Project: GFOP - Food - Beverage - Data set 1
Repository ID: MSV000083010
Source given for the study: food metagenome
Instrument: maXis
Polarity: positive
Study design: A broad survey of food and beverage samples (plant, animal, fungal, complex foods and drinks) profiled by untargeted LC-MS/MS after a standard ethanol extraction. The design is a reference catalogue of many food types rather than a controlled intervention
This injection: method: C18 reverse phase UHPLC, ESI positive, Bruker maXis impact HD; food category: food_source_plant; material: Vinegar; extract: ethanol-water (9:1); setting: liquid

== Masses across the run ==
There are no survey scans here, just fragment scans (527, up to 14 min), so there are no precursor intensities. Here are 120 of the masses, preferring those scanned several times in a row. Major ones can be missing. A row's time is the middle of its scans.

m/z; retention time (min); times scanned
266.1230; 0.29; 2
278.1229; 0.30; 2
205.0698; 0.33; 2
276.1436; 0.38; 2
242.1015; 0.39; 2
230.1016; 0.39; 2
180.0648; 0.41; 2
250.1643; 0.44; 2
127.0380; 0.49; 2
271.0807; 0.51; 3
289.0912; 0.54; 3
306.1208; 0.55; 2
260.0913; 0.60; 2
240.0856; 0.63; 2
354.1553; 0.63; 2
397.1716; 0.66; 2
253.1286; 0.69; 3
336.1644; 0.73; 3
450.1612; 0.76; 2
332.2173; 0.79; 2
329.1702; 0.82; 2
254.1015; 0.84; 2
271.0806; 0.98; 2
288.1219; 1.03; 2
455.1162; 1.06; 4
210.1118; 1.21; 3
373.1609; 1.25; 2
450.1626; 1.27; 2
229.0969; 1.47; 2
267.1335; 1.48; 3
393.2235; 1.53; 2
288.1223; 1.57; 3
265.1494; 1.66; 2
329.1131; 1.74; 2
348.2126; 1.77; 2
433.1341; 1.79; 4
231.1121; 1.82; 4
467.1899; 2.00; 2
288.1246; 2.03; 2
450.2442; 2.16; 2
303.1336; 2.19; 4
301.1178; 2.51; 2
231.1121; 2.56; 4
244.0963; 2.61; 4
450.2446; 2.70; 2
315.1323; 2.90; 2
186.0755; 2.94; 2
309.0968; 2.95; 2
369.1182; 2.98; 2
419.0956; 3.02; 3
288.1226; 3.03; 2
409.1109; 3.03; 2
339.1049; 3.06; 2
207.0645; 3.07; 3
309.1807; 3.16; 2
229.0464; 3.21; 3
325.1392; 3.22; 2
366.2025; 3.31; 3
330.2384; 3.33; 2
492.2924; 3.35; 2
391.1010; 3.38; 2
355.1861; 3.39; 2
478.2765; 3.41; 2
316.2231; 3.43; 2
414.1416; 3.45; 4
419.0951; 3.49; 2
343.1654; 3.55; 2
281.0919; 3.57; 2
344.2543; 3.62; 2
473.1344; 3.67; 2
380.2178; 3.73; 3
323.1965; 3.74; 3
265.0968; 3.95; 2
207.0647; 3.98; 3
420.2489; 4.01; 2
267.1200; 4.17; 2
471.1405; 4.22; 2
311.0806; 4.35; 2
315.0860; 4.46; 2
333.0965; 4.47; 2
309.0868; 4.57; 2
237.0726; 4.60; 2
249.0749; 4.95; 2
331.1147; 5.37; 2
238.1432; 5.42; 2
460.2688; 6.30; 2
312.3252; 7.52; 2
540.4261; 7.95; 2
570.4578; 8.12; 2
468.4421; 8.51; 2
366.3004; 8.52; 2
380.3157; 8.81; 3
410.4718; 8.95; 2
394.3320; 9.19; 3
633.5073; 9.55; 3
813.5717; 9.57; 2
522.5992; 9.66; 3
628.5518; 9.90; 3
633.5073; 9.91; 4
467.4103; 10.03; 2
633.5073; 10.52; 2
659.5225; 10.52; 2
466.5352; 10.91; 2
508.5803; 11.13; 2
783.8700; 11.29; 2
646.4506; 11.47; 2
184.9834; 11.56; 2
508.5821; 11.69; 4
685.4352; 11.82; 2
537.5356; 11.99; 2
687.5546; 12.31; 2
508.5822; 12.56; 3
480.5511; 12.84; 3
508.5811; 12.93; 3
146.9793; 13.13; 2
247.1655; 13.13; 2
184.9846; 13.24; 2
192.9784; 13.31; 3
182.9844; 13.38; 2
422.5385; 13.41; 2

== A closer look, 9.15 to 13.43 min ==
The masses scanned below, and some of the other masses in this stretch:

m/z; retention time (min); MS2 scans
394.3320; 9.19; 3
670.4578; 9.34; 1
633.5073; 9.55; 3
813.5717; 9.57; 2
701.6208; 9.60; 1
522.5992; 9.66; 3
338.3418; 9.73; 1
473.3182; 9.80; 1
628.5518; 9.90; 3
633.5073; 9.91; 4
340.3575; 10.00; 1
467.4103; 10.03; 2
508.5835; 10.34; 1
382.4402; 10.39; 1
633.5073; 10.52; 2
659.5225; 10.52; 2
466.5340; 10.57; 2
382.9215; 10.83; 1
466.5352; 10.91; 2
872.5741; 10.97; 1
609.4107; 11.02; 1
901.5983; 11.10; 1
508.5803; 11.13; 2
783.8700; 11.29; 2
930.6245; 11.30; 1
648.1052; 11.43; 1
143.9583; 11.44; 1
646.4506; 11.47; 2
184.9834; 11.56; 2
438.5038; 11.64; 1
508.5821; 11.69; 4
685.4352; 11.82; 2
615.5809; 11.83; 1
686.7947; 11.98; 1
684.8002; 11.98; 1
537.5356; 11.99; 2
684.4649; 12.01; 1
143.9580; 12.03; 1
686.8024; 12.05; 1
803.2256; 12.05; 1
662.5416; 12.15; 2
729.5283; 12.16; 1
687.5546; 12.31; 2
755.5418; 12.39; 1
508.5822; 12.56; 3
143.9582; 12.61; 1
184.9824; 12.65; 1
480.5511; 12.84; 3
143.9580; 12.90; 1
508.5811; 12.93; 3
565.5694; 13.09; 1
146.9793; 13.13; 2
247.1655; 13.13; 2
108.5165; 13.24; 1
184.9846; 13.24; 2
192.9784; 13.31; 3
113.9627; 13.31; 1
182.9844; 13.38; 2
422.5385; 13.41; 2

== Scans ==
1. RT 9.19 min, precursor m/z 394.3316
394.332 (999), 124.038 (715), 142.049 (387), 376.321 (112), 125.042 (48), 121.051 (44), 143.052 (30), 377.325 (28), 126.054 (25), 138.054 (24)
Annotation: Best ion formula, uncertain: C24H44NO3+.
Assigned peaks: 124.038 C6H6NO2+ | 142.049 C6H8NO3+ | 376.321 C24H42NO2+ | 394.332 C24H44NO3+ (precursor)

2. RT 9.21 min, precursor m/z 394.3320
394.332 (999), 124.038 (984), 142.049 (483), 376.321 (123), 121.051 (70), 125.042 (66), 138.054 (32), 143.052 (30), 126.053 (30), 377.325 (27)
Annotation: Best ion formula, uncertain: C24H44NO3+.
Assigned peaks: 124.038 C6H6NO2+ | 142.049 C6H8NO3+ | 376.321 C24H42NO2+ | 394.332 C24H44NO3+ (precursor)

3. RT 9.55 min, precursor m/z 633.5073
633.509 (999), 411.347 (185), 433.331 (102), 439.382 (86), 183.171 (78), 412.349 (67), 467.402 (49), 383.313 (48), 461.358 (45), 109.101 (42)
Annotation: C37H70NaO6+; most likely C37H70O6 as [M+Na]+. No structure assigned. Likely class: Glycerolipids.
Assigned peaks: 109.101 C8H13+ | 411.347 C25H47O4+ | 461.358 C27H50NaO4+ | 467.402 C27H56NaO4+ | 633.509 C37H70NaO6+ (precursor)

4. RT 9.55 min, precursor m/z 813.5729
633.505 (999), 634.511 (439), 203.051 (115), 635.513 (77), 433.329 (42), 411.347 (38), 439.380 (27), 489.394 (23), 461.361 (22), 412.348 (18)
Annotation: Tentatively the lipid PC 36:5;O (C44H78NO9P, [M+NH4]+). This ion alone may not settle the call.

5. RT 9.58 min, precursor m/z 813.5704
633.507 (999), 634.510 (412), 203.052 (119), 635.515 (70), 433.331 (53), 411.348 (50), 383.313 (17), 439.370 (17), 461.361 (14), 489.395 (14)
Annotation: Tentatively the lipid PC 36:5;O (C44H78NO9P, [M+NH4]+). This ion alone may not settle the call.
Assigned peaks: 633.507 C38H70N2O3P+

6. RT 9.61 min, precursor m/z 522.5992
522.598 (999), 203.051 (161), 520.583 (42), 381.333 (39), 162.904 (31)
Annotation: Ion formula C36H76N+; adduct and structure open. A better scan would help confirm this.

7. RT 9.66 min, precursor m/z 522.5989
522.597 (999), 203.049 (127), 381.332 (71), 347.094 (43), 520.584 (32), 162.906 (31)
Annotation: Ion formula C36H76N+; adduct and structure open. A better scan would help confirm this.

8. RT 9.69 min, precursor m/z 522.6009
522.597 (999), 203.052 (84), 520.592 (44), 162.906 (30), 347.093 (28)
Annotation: Best ion formula, uncertain: C36H76N+. A better scan would help confirm this.

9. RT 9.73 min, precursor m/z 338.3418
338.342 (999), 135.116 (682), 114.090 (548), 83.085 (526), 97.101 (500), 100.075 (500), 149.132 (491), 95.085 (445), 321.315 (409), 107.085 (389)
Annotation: C22H44NO+; most likely C22H43NO as [M+H]+. No structure assigned.
Assigned peaks: 83.085 C6H11+ | 95.085 C7H11+ | 97.101 C7H13+ | 100.075 C5H10NO+ | 107.085 C8H11+ | 114.090 C6H12NO+ | 135.116 C10H15+ | 149.132 C11H17+ | 321.315 C22H41O+ | 338.342 C22H44NO+ (precursor)

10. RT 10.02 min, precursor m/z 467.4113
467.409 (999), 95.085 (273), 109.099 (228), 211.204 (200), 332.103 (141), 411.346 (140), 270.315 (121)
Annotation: Best ion formula, uncertain: C29H55O4+. A better scan would help confirm this.
Assigned peaks: 95.085 C7H11+ | 211.204 C14H27O+ | 411.346 C25H47O4+ | 467.409 C29H55O4+ (precursor)

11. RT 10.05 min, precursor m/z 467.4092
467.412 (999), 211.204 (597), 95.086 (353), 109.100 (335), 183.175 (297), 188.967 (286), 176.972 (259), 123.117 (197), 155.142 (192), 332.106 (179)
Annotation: Best ion formula, uncertain: C29H55O4+. Likely class: Glycerolipids.
Assigned peaks: 95.086 C7H11+ | 109.100 C8H13+ | 123.117 C9H15+ | 155.142 C10H19O+ | 211.204 C14H27O+ | 467.412 C29H55O4+ (precursor)

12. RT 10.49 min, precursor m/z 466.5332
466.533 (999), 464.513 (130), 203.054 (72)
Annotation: Best ion formula, uncertain: C32H68N+.

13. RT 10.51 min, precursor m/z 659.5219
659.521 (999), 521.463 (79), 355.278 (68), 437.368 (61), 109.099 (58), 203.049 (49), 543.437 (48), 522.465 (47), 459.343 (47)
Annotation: Best ion formula, uncertain: C39H72NaO6+.
Assigned peaks: 355.278 C19H40NaO4+ | 459.343 C27H48NaO4+ | 521.463 C35H62NaO+ | 543.437 C33H60NaO4+ | 659.521 C39H72NaO6+ (precursor)

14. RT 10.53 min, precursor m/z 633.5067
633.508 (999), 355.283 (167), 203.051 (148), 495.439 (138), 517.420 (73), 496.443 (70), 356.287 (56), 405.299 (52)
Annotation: Best ion formula, uncertain: C37H70NaO6+.
Assigned peaks: 203.051 C6H12NaO6+ | 517.420 C31H58NaO4+ | 633.508 C37H70NaO6+ (precursor)

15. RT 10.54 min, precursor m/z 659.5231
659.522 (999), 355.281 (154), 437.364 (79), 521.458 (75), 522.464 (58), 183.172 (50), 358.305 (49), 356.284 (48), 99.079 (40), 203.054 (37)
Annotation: Best ion formula, uncertain: C41H71O6+.
Assigned peaks: 99.079 C6H11O+ | 203.054 C8H11O6+ | 355.281 C21H39O4+ | 521.458 C33H61O4+ | 659.522 C41H71O6+ (precursor)

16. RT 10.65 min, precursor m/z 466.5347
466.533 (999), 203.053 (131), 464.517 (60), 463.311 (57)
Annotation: Best ion formula, uncertain: C32H68N+.

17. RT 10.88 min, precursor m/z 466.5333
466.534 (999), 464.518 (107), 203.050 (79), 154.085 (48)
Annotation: Ion formula C32H68N+; adduct and structure open.

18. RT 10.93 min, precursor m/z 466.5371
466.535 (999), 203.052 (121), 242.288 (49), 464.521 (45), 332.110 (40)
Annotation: Best ion formula, uncertain: C32H68N+. A better scan would help confirm this.

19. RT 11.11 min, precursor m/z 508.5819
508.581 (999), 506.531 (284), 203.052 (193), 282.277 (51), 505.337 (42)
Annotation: Ion formula C35H74N+; adduct and structure open. A better scan would help confirm this.

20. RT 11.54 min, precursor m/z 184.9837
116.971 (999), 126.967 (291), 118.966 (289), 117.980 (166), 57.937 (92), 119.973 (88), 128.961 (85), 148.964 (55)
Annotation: Likely inorganic or metal-containing ion.

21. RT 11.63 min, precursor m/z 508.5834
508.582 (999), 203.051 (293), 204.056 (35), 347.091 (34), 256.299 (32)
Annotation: Best ion formula, uncertain: C35H74N+. A better scan would help confirm this.

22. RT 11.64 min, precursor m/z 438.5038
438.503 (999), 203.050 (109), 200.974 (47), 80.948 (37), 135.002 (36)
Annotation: Best ion formula, uncertain: C30H64N+. A better scan would help confirm this.

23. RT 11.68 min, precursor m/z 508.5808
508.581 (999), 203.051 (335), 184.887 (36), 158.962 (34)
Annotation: Best ion formula, uncertain: C35H74N+.

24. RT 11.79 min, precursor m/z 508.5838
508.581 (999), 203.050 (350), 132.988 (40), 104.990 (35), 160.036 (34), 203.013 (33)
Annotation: Best ion formula, uncertain: C35H74N+. A better scan would help confirm this.

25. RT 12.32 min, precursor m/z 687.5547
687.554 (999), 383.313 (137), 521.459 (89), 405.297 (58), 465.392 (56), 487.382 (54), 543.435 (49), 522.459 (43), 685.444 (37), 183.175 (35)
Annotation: Best ion formula, uncertain: C41H76NaO6+.
Assigned peaks: 183.175 C12H23O+ | 543.435 C33H60NaO4+ | 687.554 C41H76NaO6+ (precursor)

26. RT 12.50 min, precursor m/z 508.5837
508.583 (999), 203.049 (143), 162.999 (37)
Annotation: Best ion formula, uncertain: C35H74N+. A better scan would help confirm this.

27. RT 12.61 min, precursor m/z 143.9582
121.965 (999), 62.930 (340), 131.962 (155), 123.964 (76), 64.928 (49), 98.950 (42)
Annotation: Likely inorganic or metal-containing ion.

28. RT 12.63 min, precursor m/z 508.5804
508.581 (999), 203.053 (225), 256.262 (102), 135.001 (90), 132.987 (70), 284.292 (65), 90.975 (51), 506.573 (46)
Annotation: Ion formula C35H74N+; adduct and structure open. A better scan would help confirm this.

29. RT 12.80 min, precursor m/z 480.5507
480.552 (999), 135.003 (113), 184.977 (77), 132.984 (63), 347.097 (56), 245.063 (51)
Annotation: Ion formula C33H70N+; adduct and structure open. A better scan would help confirm this.

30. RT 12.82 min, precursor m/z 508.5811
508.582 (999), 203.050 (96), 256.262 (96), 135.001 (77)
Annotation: Ion formula C35H74N+; adduct and structure open. A better scan would help confirm this.

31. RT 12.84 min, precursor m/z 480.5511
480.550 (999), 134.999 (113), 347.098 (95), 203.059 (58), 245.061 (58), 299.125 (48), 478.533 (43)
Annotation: Ion formula C33H70N+; adduct and structure open. A better scan would help confirm this.

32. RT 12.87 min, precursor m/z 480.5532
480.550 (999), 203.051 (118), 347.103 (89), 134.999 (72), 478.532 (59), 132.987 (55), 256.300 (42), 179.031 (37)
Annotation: Best ion formula, uncertain: C33H70N+. A better scan would help confirm this.

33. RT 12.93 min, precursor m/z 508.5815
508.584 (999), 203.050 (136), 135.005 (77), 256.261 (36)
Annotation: Ion formula C35H74N+; adduct and structure open. A better scan would help confirm this.

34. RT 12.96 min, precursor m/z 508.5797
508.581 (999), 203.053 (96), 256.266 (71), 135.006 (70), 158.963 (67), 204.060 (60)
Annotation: Ion formula C35H74N+; adduct and structure open. A better scan would help confirm this.

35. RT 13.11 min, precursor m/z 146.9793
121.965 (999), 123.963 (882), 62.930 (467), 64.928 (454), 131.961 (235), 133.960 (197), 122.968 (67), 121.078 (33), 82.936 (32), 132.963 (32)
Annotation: Likely inorganic or metal-containing ion.

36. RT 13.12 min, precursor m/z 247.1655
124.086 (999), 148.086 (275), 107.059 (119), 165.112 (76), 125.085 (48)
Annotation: Best ion formula, uncertain: C12H19N6+.
Assigned peaks: 107.059 C6H7N2+ | 124.086 C6H10N3+ | 148.086 C8H10N3+ | 165.112 C8H13N4+

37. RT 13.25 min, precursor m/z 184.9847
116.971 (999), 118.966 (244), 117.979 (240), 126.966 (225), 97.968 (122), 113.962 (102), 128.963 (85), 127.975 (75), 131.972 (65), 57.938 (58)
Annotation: Likely inorganic or metal-containing ion.

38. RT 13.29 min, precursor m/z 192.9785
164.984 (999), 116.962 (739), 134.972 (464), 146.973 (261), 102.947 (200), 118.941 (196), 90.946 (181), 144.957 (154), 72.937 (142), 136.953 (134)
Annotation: Likely inorganic or metal-containing ion.

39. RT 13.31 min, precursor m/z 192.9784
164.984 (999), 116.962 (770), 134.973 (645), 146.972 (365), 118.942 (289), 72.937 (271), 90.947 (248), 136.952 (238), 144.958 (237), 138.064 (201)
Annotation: Likely inorganic or metal-containing ion.

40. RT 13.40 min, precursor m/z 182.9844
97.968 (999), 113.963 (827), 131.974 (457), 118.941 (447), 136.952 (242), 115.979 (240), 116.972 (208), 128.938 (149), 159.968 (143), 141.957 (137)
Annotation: Likely inorganic or metal-containing ion.

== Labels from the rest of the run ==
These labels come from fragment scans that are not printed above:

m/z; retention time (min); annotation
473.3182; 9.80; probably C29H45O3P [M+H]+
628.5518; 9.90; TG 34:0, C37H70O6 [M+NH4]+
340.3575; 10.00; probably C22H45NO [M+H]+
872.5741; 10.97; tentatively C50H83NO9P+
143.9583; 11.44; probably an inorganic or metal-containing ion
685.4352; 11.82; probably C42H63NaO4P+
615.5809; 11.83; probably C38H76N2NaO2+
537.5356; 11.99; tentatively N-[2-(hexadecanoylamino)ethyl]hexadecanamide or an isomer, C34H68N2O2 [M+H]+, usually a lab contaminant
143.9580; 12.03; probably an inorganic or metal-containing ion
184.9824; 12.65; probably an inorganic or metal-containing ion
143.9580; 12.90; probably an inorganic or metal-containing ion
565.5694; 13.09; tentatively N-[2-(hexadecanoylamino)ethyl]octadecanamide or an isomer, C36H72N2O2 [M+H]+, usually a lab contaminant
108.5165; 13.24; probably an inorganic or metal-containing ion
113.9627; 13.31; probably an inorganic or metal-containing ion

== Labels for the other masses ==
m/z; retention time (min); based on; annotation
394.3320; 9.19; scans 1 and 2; tentatively C24H44NO3+
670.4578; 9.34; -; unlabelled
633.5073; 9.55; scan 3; probably C37H70O6 [M+Na]+
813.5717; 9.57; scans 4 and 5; tentatively PC 36:5;O, C44H78NO9P [M+NH4]+
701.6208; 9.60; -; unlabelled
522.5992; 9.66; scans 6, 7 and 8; probably C36H76N+
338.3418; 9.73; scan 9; probably C22H43NO [M+H]+
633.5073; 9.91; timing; probably [M+Na]+ of the molecule that gives 628.5518 (TG 34:0)
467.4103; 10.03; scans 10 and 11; tentatively C29H55O4+
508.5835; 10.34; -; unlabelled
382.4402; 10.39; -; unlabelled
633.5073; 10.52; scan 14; tentatively C37H70NaO6+
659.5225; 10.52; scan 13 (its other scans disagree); tentatively C39H72NaO6+
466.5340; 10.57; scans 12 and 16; tentatively C32H68N+
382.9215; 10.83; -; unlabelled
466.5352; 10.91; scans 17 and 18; probably C32H68N+
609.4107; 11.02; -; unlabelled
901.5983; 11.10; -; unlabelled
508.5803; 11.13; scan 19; probably C35H74N+
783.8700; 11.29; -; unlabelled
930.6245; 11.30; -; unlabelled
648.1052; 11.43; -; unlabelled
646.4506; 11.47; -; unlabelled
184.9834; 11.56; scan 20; probably an inorganic or metal-containing ion
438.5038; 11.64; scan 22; tentatively C30H64N+
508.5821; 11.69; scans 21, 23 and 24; tentatively C35H74N+
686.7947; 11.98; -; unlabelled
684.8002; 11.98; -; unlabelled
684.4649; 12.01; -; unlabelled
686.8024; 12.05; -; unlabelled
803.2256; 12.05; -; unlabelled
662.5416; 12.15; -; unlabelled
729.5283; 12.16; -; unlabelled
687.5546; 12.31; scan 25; tentatively C41H76NaO6+
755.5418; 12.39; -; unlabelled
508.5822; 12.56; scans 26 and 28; tentatively C35H74N+
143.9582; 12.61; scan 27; probably an inorganic or metal-containing ion
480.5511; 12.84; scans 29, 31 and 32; probably C33H70N+
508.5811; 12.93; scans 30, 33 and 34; probably C35H74N+
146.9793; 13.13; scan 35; probably an inorganic or metal-containing ion
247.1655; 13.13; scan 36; tentatively C12H19N6+
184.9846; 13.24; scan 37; probably an inorganic or metal-containing ion
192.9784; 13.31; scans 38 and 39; probably an inorganic or metal-containing ion
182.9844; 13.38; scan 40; probably an inorganic or metal-containing ion
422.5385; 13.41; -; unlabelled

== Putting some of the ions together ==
- At 9.90 min, 2 masses probably come from one molecule, TG 34:0 (C37H70O6): 628.5518 [M+NH4]+ and 633.5073 [M+Na]+.